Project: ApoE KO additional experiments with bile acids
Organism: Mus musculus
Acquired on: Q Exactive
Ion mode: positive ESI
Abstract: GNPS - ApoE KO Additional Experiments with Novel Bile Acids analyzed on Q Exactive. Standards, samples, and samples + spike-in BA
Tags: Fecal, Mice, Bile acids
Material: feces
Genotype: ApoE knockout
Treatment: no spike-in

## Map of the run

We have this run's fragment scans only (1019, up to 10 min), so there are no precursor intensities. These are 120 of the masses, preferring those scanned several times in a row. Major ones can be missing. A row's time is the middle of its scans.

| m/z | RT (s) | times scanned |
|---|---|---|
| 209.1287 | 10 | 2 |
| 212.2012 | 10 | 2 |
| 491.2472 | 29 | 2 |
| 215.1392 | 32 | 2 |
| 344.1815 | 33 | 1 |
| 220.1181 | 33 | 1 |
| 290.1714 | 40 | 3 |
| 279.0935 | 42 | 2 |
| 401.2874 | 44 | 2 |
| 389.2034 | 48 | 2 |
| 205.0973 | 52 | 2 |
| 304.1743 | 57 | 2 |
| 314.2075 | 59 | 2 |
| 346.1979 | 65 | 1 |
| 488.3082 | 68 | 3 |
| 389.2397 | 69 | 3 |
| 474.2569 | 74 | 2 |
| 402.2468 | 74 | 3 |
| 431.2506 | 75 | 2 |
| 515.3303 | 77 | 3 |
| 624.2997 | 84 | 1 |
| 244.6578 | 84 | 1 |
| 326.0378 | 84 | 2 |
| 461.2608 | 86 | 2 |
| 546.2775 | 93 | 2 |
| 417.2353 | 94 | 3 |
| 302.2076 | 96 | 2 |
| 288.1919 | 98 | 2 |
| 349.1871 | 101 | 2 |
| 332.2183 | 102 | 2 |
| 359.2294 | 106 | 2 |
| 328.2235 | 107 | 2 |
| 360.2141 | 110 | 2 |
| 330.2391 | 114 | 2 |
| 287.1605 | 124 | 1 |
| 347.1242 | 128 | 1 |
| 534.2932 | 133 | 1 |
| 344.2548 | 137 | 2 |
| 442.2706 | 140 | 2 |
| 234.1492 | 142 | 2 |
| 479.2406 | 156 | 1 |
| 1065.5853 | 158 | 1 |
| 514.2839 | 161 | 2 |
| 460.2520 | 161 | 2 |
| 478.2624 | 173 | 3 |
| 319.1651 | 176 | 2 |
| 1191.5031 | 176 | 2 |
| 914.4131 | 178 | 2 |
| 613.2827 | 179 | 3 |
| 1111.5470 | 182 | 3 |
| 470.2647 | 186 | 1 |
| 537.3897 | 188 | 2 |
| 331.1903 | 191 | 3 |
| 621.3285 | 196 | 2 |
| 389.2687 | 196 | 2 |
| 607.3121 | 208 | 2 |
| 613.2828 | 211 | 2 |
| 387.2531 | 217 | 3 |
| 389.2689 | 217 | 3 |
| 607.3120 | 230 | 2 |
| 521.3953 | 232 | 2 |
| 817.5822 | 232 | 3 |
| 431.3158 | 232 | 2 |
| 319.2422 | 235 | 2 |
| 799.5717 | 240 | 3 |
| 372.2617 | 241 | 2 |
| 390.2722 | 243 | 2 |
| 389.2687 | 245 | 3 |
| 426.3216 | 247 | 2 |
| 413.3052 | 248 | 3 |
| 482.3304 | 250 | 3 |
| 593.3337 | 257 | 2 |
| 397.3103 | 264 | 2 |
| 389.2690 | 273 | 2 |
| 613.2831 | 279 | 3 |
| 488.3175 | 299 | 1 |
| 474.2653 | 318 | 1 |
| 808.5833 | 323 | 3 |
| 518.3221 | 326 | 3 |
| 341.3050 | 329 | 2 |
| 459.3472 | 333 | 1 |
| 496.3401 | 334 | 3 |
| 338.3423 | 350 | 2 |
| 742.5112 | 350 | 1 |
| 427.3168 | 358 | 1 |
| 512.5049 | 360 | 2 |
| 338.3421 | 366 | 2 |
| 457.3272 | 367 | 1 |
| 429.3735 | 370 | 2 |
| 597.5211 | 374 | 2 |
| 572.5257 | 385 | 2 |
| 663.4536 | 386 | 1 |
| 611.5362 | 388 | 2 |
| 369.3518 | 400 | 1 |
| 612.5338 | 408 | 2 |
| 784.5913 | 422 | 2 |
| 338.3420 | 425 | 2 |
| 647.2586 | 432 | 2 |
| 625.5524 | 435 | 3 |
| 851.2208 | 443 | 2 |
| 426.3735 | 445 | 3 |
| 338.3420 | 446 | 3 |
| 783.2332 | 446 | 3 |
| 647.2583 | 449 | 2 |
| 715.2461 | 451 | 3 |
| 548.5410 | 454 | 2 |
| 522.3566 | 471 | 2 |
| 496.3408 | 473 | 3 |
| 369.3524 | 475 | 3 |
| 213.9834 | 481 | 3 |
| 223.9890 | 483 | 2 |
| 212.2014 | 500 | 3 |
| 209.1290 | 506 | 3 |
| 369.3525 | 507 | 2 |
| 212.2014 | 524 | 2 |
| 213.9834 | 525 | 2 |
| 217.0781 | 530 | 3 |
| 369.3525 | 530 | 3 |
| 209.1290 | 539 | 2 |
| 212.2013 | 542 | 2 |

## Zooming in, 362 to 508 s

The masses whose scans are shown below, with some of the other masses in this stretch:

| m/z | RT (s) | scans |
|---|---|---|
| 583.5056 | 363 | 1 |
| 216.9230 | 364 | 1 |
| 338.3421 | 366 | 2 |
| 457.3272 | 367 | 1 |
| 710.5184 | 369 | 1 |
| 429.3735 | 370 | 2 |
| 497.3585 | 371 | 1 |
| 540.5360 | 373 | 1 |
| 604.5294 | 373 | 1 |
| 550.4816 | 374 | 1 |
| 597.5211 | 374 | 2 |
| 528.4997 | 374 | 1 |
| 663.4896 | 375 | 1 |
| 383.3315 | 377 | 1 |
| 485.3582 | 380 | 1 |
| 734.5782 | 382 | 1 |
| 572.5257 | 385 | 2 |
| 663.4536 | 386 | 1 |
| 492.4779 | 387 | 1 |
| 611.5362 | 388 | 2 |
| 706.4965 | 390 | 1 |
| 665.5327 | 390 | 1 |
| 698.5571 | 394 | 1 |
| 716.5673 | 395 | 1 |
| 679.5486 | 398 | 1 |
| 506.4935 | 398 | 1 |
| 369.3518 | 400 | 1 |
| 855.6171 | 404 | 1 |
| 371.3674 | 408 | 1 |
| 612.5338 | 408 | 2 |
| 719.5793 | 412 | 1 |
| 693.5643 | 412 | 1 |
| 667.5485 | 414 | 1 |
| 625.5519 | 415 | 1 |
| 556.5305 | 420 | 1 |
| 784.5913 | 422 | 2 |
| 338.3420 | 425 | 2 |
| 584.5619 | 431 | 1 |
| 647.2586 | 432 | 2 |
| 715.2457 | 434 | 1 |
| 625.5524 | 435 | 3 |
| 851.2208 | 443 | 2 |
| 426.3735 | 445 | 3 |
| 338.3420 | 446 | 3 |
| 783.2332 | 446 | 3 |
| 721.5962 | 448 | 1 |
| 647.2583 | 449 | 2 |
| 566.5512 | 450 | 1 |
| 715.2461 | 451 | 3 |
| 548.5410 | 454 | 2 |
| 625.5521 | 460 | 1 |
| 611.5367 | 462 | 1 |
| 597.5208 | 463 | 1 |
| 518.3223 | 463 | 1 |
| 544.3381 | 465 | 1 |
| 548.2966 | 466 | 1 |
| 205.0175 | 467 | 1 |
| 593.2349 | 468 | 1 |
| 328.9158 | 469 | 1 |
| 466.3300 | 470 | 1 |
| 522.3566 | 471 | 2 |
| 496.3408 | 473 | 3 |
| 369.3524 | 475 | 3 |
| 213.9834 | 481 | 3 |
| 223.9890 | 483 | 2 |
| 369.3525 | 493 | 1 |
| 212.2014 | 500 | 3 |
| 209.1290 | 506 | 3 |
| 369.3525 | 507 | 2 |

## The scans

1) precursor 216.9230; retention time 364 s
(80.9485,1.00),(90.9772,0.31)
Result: Probably not a sample metabolite as such: salt cluster ion, C2H2O4ClNa4+. Confidence 0.97.

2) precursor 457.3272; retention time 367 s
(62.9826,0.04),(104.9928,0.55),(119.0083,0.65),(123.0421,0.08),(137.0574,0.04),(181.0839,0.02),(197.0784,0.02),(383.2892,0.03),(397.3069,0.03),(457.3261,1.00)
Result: Ranked ion formulas (unconfirmed): C24H45N2O6+, score 0.23. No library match.

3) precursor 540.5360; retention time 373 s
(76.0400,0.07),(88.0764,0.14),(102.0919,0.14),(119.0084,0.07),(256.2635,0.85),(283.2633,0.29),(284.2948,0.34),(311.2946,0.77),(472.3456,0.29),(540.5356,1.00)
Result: Ion formula C34H70NO3+; adduct and structure open. Confidence 0.99.
Fragment ions: 540.5356: C34H70NO3+ precursor; 311.2946: C20H39O2+; 284.2948: C18H38NO+; 283.2633: C18H35O2+; 256.2635: C16H34NO+; 102.0919: C5H12NO+; 88.0764: C4H10NO+; 76.0400: C2H6NO2+

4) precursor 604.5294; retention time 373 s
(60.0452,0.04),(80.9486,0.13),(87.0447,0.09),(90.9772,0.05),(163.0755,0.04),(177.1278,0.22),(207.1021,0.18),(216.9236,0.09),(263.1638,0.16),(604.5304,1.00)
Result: Tentative composition C38H70NO4+. Confidence 0.56.
Fragment ions: 604.5304: C38H70NO4+ precursor; 263.1638: C16H23O3+; 207.1021: C12H15O3+; 177.1278: C12H17O+; 163.0755: C10H11O2+; 87.0447: C4H7O2+

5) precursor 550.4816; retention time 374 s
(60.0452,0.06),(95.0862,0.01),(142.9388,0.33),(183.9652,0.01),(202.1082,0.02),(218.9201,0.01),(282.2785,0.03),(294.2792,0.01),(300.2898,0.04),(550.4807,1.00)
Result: Ion formula C32H65NNaO4+; adduct and structure open. This ion alone may not settle the call.

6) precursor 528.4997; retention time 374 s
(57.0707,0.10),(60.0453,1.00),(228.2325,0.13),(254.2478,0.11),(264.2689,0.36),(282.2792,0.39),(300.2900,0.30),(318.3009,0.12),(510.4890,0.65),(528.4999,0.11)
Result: Likely formula C32H65NO4 ([M+H]+, ion C32H66NO4+). Confidence 0.98. Class: Sphingolipids.
Fragment ions: 528.4999: C32H66NO4+ precursor; 510.4890: C32H64NO3+ loss of H2O; 318.3009: C18H40NO3+; 300.2900: C18H38NO2+; 282.2792: C18H36NO+; 264.2689: C18H34N+; 254.2478: C16H32NO+; 228.2325: C14H30NO+; 60.0453: C2H6NO+; 57.0707: C4H9+

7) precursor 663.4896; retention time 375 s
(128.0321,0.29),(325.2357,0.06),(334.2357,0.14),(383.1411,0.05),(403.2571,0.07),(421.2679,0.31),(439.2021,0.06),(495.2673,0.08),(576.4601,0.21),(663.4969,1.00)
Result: Ranked ion formulas (unconfirmed): C36H68N2NaO7+, score 0.14. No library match.

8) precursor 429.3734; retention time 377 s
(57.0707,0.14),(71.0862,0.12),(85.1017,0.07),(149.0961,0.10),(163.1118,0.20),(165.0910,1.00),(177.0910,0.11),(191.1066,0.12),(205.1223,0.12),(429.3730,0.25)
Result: Ion formula C29H49O2+; adduct and structure open. Confidence 0.99. Class: Prenol lipids.
Fragment ions: 429.3730: C29H49O2+ precursor; 205.1223: C13H17O2+; 191.1066: C12H15O2+; 177.0910: C11H13O2+; 165.0910: C10H13O2+; 163.1118: C11H15O+; 149.0961: C10H13O+; 85.1017: C6H13+; 71.0862: C5H11+; 57.0707: C4H9+

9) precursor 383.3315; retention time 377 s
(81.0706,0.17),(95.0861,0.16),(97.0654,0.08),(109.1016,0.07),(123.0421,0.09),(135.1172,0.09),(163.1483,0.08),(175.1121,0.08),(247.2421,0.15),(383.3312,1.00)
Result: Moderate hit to Cholest-4,6-Dien-3-One, CC(C)CCCC(C)C1CCC2C3C=CC4=CC(=O)CCC4(C)C3CCC12C; C27H42O as [M+H]+. The formula is firmer than the structure. The spectrum does not separate it from CC(C)CCCC(C)C1CCC2C3=CC=C4CC(=O)CCC4(C)C3CCC21C. Class: Lipids and lipid-like molecules > Steroids and steroid derivatives.
Fragment ions: 383.3312: C27H43O+ precursor; 247.2421: C18H31+; 175.1121: C12H15O+; 163.1483: C12H19+; 135.1172: C10H15+; 109.1016: C8H13+; 97.0654: C6H9O+; 95.0861: C7H11+; 81.0706: C6H9+

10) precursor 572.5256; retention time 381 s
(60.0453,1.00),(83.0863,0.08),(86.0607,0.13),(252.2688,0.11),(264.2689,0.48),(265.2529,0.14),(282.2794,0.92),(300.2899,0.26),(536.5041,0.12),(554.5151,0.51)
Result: Likely formula C34H69NO5 ([M+H]+, ion C34H70NO5+). Confidence 0.98. Class: Sphingolipids.
Fragment ions: 554.5151: C34H68NO4+ loss of H2O; 536.5041: C34H66NO3+ loss of 2 H2O; 300.2899: C18H38NO2+; 282.2794: C18H36NO+; 265.2529: C18H33O+; 264.2689: C18H34N+; 252.2688: C17H34N+; 86.0607: C4H8NO+; 83.0863: C6H11+; 60.0453: C2H6NO+

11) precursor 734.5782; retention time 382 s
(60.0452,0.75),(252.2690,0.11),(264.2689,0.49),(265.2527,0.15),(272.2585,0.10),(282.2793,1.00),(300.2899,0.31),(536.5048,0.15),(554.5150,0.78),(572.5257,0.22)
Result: Likely formula C40H79NO10 ([M+H]+, ion C40H80NO10+). Confidence 0.99.
Fragment ions: 572.5257: C34H70NO5+; 554.5150: C34H68NO4+; 536.5048: C34H66NO3+; 300.2899: C18H38NO2+; 282.2793: C18H36NO+; 272.2585: C16H34NO2+; 265.2527: C18H33O+; 264.2689: C18H34N+; 252.2690: C17H34N+; 60.0452: C2H6NO+

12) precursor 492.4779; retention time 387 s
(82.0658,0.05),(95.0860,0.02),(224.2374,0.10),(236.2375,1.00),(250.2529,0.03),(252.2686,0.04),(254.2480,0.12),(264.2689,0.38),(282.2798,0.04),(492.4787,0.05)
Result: Cer 32:1;O2, C32H63NO3, [M+H-H2O]+; ceramide by its class-specific fragments. Only the total of carbons and double bonds is known.
Fragment ions: 492.4787: C32H62NO2+ precursor; 264.2689: C18H34N+; 254.2480: C16H32NO+; 236.2375: C16H30N+; 224.2374: C15H30N+; 82.0658: C5H8N+

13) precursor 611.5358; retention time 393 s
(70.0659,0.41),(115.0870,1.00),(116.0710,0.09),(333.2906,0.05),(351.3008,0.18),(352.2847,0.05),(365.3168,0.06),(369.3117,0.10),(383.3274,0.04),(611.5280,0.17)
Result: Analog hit: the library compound | CCCCCCCCCCCCCCC(=O)OC(CCCCCCC)CCCCCCC(=O)NC(CCCN)C(=O)O | [M+H]+ | delta +14.0157 | +CH2. Likely C36H70N2O5, observed as [M+H]+. Probably one more CH2 (methylated form or homolog); the site is not known. The scaffold is a hypothesis.
Fragment ions: 383.3274: C22H43N2O3+; 369.3117: C21H41N2O3+; 365.3168: C22H41N2O2+; 352.2847: C21H38NO3+; 351.3008: C21H39N2O2+; 333.2906: C21H37N2O+; 116.0710: C5H10NO2+; 115.0870: C5H11N2O+; 70.0659: C4H8N+

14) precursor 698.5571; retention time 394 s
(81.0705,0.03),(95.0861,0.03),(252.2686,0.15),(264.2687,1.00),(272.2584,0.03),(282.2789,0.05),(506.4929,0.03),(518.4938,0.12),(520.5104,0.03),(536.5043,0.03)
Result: [M+H]+ of HexCer 18:1;O2/16:1, C40H75NO8 (rule-based lipid annotation). Double-bond positions are not determined.
Fragment ions: 518.4938: C34H64NO2+; 282.2789: C18H36NO+; 264.2687: C18H34N+; 252.2686: C17H34N+

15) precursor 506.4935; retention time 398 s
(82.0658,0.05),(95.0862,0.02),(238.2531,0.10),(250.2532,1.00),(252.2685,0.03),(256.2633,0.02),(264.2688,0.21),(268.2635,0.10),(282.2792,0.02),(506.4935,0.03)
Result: Ion formula C33H64NO2+; adduct and structure open. Confidence 1.00. Class: Sphingolipids.
Fragment ions: 506.4935: C33H64NO2+ precursor; 268.2635: C17H34NO+; 264.2688: C18H34N+; 250.2532: C17H32N+; 238.2531: C16H32N+; 82.0658: C5H8N+

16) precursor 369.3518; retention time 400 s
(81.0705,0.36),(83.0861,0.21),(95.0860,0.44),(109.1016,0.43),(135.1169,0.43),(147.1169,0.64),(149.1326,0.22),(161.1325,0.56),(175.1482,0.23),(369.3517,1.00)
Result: Ion formula C27H45+; adduct and structure open. Confidence 1.00. Class: Steroids and steroid derivatives.
Fragment ions: 369.3517: C27H45+ precursor; 175.1482: C13H19+; 161.1325: C12H17+; 149.1326: C11H17+; 147.1169: C11H15+; 135.1169: C10H15+; 109.1016: C8H13+; 95.0860: C7H11+; 83.0861: C6H11+; 81.0705: C6H9+

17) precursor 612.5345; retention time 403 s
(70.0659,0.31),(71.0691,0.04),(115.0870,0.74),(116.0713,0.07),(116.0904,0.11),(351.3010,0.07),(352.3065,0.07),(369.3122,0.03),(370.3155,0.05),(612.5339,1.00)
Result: Low-mass fragments fit 116.0713 C5H10NO2+, 115.0870 C5H11N2O+, 70.0659 C4H8N+. No confident formula. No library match.

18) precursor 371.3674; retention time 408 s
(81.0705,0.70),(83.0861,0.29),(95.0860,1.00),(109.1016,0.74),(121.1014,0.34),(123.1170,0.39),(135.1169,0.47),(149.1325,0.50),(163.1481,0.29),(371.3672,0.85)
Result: Ion formula C27H47+; adduct and structure open. Confidence 1.00. Class: Steroids and steroid derivatives.
Fragment ions: 371.3672: C27H47+ precursor; 163.1481: C12H19+; 149.1325: C11H17+; 135.1169: C10H15+; 123.1170: C9H15+; 121.1014: C9H13+; 109.1016: C8H13+; 95.0860: C7H11+; 83.0861: C6H11+; 81.0705: C6H9+

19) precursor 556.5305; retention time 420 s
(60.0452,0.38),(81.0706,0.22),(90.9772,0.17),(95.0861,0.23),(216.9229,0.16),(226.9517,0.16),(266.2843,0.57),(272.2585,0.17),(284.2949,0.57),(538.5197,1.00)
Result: Likely formula C34H69NO4 ([M+H]+, ion C34H70NO4+). Confidence 0.96. Class: Sphingolipids.
Fragment ions: 538.5197: C34H68NO3+ loss of H2O; 284.2949: C18H38NO+; 272.2585: C16H34NO2+; 266.2843: C18H36N+; 95.0861: C7H11+; 81.0706: C6H9+; 60.0452: C2H6NO+

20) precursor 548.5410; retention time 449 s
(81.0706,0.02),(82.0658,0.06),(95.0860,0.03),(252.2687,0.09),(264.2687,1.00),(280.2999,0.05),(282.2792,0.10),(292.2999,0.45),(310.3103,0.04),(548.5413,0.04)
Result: Lipid: Cer 36:1;O2 (C36H71NO3, [M+H-H2O]+).
Fragment ions: 548.5413: C36H70NO2+ precursor; 310.3103: C20H40NO+; 292.2999: C20H38N+; 282.2792: C18H36NO+; 280.2999: C19H38N+; 264.2687: C18H34N+; 252.2687: C17H34N+; 82.0658: C5H8N+

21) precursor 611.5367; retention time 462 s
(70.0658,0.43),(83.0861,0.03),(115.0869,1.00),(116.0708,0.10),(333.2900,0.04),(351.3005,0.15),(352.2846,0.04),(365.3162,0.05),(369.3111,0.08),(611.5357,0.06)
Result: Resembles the [M+H]+ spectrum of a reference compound (CCCCCCCCCCCCCCC(=O)OC(CCCCCCC)CCCCCCC(=O)NC(CCCN)C(=O)O, m/z 597.5201); the precursor differs by +CH2. Formula C36H70N2O5, [M+H]+. Reads as one more CH2 (methylated form or homolog). The link is tentative.
Fragment ions: 611.5357: C36H71N2O5+ precursor; 369.3111: C21H41N2O3+; 365.3162: C22H41N2O2+; 352.2846: C21H38NO3+; 351.3005: C21H39N2O2+; 333.2900: C21H37N2O+; 116.0708: C5H10NO2+; 115.0869: C5H11N2O+; 70.0658: C4H8N+

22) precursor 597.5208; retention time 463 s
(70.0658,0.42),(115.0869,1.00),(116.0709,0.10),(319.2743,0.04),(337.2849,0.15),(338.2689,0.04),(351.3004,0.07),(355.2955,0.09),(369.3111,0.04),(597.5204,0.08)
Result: Likely formula C35H68N2O5 ([M+H]+, ion C35H69N2O5+). Confidence 1.00. Class: Carboxylic acids and derivatives.
Fragment ions: 597.5204: C35H69N2O5+ precursor; 355.2955: C20H39N2O3+; 351.3004: C21H39N2O2+; 338.2689: C20H36NO3+; 337.2849: C20H37N2O2+; 319.2743: C20H35N2O+; 116.0709: C5H10NO2+; 115.0869: C5H11N2O+; 70.0658: C4H8N+
Chance of each structure for C35H68N2O5 [M+H]+: CCCCCCCCCCCCC(CC(=O)NC(CCCN)C(=O)O)OC(=O)CCCCCCCCCCCC(C)C (in silico) (0.10); CC(C)CCCCCCCCCCCC(=O)OC(CCCCCCCCCC(C)C)CC(=O)NC(CCCN)C(=O)O (in silico) (0.05); CCCCCCCCCCCCCCC(=O)OC(CCCCCCC)CCCCCCC(=O)NC(CCCN)C(=O)O (0.03); 5-amino-2-(9-undecanoyloxynonadecanoylamino)pentanoic acid, CCCCCCCCCCC(=O)OC(CCCCCCCCCC)CCCCCCCC(=O)NC(CCCN)C(=O)O (0.03); not listed (0.79)

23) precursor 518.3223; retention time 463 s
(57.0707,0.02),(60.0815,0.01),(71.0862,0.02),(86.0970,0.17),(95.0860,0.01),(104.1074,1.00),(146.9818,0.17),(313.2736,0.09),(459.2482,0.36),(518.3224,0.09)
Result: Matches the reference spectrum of LPC 16:0: C24H50NO7P, ion [M+Na]+. The spectrum gives chain length, not branching or attachment site. Belongs to lysophosphatidylcholine.
Fragment ions: 518.3224: C24H50NNaO7P+ precursor; 459.2482: C21H41NaO7P+ loss of C3H9N; 313.2736: C19H37O3+; 146.9818: C2H5NaO4P+; 104.1074: C5H14NO+; 95.0860: C7H11+; 86.0970: C5H12N+

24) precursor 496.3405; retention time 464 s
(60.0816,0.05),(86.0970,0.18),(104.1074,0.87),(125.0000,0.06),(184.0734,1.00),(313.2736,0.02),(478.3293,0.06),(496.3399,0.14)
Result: LPC 16:0, C24H50NO7P, [M+H]+; lysophosphatidylcholine by its class-specific fragments. The spectrum gives chain length, not branching or attachment site.
Fragment ions: 496.3399: C24H51NO7P+ precursor; 478.3293: C24H49NO6P+ loss of H2O; 184.0734: C5H15NO4P+; 125.0000: C2H6O4P+; 104.1074: C5H14NO+; 86.0970: C5H12N+; 60.0816: C3H10N+

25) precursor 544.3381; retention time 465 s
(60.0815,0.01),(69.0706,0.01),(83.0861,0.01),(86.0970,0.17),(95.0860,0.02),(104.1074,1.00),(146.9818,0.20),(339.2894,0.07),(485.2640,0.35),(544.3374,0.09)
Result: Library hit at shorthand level: LPC 18:1 | C26H52NO7P | [M+Na]+. Compound class: lysophosphatidylcholine.
Fragment ions: 544.3374: C26H52NNaO7P+ precursor; 485.2640: C23H43NaO7P+ loss of C3H9N; 339.2894: C21H39O3+; 146.9818: C2H5NaO4P+; 104.1074: C5H14NO+; 95.0860: C7H11+; 86.0970: C5H12N+; 83.0861: C6H11+

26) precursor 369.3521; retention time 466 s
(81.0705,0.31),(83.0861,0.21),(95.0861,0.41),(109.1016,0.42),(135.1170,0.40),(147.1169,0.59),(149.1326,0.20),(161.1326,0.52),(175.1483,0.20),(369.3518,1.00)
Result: Ion formula C27H45+; adduct and structure open. Confidence 1.00. Class: Steroids and steroid derivatives.
Fragment ions: 369.3518: C27H45+ precursor; 175.1483: C13H19+; 161.1326: C12H17+; 149.1326: C11H17+; 147.1169: C11H15+; 135.1170: C10H15+; 109.1016: C8H13+; 95.0861: C7H11+; 83.0861: C6H11+; 81.0705: C6H9+

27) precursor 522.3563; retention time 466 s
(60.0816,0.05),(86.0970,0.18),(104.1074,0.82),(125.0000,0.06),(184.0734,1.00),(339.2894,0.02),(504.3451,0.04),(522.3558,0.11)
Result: Fragments are those of a lysophosphatidylcholine. Mass fits LPC 18:1, C26H52NO7P, as [M+H]+. The chain is known only by its carbons and double bonds.
Fragment ions: 522.3558: C26H53NO7P+ precursor; 504.3451: C26H51NO6P+ loss of H2O; 184.0734: C5H15NO4P+; 125.0000: C2H6O4P+; 104.1074: C5H14NO+; 86.0970: C5H12N+; 60.0816: C3H10N+

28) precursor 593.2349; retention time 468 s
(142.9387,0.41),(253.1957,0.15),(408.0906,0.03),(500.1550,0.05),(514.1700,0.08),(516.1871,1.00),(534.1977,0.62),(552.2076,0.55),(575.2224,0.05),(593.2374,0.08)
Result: Ranked ion formulas (unconfirmed): C28H37N2O12+, score 0.75. Top candidate: [M+H]+ of C28H36N2O12. Under C28H37N2O12+: assigned product ions: 575.2224 C28H35N2O11+, 552.2076 C26H34NO12+, 534.1977 C26H32NO11+, 516.1871 C26H30NO10+, 514.1700 C26H28NO10+, 500.1550 C25H26NO10+, 253.1957 C19H25+. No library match.

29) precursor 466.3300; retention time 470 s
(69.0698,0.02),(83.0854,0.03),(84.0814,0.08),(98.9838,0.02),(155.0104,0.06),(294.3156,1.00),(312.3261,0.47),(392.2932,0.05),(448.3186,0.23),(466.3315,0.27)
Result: Likely formula C23H48NO6P ([M+H]+, ion C23H49NO6P+). Confidence 0.97. Class: Glycerophospholipids.
Fragment ions: 466.3315: C23H49NO6P+ precursor; 448.3186: C23H47NO5P+ loss of H2O; 392.2932: C20H43NO4P+ loss of C3H6O2; 312.3261: C20H42NO+; 294.3156: C20H40N+; 155.0104: C3H8O5P+; 84.0814: C5H10N+

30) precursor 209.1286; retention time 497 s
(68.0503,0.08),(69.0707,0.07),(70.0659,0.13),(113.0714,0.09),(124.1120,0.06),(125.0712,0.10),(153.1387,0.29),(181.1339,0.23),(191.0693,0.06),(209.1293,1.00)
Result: Ion formula C11H17N2O2+; adduct and structure open. Confidence 0.91. Class: Carboxylic acids and derivatives.
Fragment ions: 209.1293: C11H17N2O2+ precursor; 181.1339: C10H17N2O+ loss of CO; 153.1387: C9H17N2+ loss of C2O2; 125.0712: C6H9N2O+ loss of C5H8O; 124.1120: C8H14N+ loss of C3H3NO2; 113.0714: C5H9N2O+ loss of C6H8O; 70.0659: C4H8N+; 69.0707: C5H9+; 68.0503: C4H6N+

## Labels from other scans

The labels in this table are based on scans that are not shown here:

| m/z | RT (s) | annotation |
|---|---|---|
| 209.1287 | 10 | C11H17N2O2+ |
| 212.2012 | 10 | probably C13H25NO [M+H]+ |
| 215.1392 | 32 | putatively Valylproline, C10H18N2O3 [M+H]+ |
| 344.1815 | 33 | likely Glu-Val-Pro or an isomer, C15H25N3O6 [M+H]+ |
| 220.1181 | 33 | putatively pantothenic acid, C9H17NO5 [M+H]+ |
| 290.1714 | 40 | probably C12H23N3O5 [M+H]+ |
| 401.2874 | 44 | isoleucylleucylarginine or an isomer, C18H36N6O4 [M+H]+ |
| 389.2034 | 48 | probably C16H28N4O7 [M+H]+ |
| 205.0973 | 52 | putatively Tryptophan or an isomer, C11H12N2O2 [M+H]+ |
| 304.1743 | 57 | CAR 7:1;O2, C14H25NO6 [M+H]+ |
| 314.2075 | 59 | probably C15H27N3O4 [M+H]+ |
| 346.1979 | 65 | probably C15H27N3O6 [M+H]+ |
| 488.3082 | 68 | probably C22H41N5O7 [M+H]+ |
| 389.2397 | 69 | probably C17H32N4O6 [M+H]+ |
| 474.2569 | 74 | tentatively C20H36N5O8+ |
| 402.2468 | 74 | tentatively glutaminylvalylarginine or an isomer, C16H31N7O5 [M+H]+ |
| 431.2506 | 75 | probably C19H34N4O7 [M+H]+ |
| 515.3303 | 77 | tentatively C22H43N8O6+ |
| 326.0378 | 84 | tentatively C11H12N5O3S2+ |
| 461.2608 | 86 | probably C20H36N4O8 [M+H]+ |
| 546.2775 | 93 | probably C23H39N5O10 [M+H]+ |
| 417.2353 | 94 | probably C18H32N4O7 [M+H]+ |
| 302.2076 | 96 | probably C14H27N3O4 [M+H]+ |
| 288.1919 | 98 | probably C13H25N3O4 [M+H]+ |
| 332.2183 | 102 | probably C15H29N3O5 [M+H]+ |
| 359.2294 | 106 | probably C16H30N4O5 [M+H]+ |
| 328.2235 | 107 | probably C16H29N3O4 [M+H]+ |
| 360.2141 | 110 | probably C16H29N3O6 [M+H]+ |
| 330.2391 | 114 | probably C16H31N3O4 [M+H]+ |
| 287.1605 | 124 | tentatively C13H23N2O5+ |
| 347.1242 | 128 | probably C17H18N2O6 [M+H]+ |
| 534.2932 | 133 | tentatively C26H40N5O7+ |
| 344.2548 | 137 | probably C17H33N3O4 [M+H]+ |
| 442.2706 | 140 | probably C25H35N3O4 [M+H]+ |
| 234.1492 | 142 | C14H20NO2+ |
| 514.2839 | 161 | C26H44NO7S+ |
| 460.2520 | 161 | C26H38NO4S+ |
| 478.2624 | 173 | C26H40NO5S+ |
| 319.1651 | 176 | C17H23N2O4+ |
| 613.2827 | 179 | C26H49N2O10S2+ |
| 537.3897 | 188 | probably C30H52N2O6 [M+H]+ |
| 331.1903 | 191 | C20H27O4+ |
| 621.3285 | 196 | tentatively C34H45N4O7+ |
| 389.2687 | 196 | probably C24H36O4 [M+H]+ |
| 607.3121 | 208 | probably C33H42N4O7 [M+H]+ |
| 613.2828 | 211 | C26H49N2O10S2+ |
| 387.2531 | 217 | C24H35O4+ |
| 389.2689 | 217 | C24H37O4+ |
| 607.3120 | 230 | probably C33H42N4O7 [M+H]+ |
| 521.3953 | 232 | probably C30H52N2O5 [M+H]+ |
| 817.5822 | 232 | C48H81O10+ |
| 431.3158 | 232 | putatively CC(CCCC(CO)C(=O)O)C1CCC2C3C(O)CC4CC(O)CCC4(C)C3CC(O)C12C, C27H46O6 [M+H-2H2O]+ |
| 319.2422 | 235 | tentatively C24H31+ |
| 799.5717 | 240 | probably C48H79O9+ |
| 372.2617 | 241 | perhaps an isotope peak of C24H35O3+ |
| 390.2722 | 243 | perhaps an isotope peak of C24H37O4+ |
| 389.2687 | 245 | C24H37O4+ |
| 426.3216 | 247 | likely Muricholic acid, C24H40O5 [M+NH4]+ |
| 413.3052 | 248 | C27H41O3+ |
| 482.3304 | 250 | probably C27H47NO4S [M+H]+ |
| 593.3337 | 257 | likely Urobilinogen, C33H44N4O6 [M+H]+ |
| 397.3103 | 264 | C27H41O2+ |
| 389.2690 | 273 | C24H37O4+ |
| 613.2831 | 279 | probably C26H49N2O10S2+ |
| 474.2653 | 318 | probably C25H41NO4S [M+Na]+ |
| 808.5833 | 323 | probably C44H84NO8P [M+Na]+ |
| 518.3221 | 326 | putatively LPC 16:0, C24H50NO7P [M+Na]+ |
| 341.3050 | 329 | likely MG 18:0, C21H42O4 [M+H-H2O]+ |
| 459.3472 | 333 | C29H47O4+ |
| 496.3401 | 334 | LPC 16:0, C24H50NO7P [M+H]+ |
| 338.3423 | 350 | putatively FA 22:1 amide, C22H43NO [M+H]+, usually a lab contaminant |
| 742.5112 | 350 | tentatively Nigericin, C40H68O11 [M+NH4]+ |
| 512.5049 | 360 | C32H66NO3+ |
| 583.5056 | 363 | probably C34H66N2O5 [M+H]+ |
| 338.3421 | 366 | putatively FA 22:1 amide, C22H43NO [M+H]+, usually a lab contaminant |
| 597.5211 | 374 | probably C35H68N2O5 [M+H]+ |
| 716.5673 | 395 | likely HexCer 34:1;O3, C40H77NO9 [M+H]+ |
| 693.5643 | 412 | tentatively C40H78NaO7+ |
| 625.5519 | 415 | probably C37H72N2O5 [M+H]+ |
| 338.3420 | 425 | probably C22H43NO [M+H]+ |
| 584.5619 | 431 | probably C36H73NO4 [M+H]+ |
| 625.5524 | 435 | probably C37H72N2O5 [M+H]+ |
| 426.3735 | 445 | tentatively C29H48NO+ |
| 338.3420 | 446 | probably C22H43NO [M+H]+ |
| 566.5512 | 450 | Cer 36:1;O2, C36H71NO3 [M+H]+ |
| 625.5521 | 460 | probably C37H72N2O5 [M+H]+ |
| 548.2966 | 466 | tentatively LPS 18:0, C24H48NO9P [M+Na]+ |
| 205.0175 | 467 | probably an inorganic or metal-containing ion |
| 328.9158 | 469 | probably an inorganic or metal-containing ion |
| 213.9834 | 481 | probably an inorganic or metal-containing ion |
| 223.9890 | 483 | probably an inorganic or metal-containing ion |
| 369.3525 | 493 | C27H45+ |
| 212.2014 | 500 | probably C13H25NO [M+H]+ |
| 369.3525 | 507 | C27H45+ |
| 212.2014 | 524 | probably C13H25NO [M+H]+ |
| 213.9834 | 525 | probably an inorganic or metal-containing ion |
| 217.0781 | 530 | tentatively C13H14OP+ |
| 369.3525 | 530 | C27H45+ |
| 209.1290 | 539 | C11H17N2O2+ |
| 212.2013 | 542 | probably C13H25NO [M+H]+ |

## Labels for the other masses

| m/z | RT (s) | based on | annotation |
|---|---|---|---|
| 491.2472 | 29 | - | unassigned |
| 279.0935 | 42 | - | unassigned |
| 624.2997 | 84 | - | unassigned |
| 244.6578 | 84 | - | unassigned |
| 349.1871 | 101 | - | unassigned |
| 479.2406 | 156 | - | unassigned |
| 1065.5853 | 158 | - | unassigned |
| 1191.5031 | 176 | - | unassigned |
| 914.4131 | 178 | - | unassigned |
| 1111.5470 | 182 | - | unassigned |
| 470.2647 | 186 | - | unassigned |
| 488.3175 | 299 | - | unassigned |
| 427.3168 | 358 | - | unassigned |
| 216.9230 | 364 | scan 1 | probably a salt cluster ion |
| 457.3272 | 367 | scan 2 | unassigned |
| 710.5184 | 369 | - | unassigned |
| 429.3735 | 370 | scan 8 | C29H49O2+ |
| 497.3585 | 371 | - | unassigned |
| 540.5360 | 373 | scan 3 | C34H70NO3+ |
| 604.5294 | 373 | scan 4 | tentatively C38H70NO4+ |
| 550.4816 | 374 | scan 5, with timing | probably [M+Na]+ of the molecule that gives 528.4997 (C32H65NO4) |
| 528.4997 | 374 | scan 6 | probably C32H65NO4 [M+H]+ |
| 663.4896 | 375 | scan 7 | unassigned |
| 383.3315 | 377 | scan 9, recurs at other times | tentatively Cholest-4,6-Dien-3-One or an isomer, C27H42O [M+H]+ (perhaps background, or a peak's tail) |
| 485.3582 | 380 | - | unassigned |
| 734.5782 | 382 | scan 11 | probably C40H79NO10 [M+H]+ |
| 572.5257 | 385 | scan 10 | probably C34H69NO5 [M+H]+ |
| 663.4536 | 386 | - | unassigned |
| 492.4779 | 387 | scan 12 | Cer 32:1;O2, C32H63NO3 [M+H-H2O]+ |
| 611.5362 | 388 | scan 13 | probably C36H70N2O5 [M+H]+ |
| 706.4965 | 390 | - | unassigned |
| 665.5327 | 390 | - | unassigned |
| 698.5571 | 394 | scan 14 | HexCer 18:1;O2/16:1, C40H75NO8 [M+H]+ |
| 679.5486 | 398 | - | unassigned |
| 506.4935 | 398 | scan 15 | C33H64NO2+ |
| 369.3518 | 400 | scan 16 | C27H45+ |
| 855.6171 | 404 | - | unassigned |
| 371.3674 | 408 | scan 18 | C27H47+ |
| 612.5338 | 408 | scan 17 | unassigned |
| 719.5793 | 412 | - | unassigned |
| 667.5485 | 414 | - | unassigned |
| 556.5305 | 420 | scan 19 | probably C34H69NO4 [M+H]+ |
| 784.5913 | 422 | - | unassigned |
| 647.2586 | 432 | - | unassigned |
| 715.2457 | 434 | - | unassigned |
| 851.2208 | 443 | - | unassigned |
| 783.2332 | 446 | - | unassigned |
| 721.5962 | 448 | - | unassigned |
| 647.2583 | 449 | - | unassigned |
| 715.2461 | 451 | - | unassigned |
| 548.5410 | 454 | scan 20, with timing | probably [M+H-H2O]+ of the molecule that gives 566.5512 (Cer 36:1;O2) |
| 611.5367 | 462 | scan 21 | probably C36H70N2O5 [M+H]+ |
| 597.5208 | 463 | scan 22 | probably C35H68N2O5 [M+H]+ |
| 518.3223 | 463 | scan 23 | putatively LPC 16:0, C24H50NO7P [M+Na]+ |
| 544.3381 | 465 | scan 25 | putatively LPC 18:1, C26H52NO7P [M+Na]+ |
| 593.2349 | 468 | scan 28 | unassigned |
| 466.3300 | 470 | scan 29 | probably C23H48NO6P [M+H]+ |
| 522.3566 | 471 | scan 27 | LPC 18:1, C26H52NO7P [M+H]+ |
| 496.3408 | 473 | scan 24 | LPC 16:0, C24H50NO7P [M+H]+ |
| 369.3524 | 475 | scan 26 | C27H45+ |
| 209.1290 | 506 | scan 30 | C11H17N2O2+ |

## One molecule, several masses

- At 374 s, 2 masses probably come from one molecule, C32H65NO4: 528.4997 [M+H]+ and 550.4816 [M+Na]+.
- At 450 s, 2 masses probably come from one molecule, Cer 36:1;O2 (C36H71NO3): 566.5512 [M+H]+ and 548.5410 [M+H-H2O]+.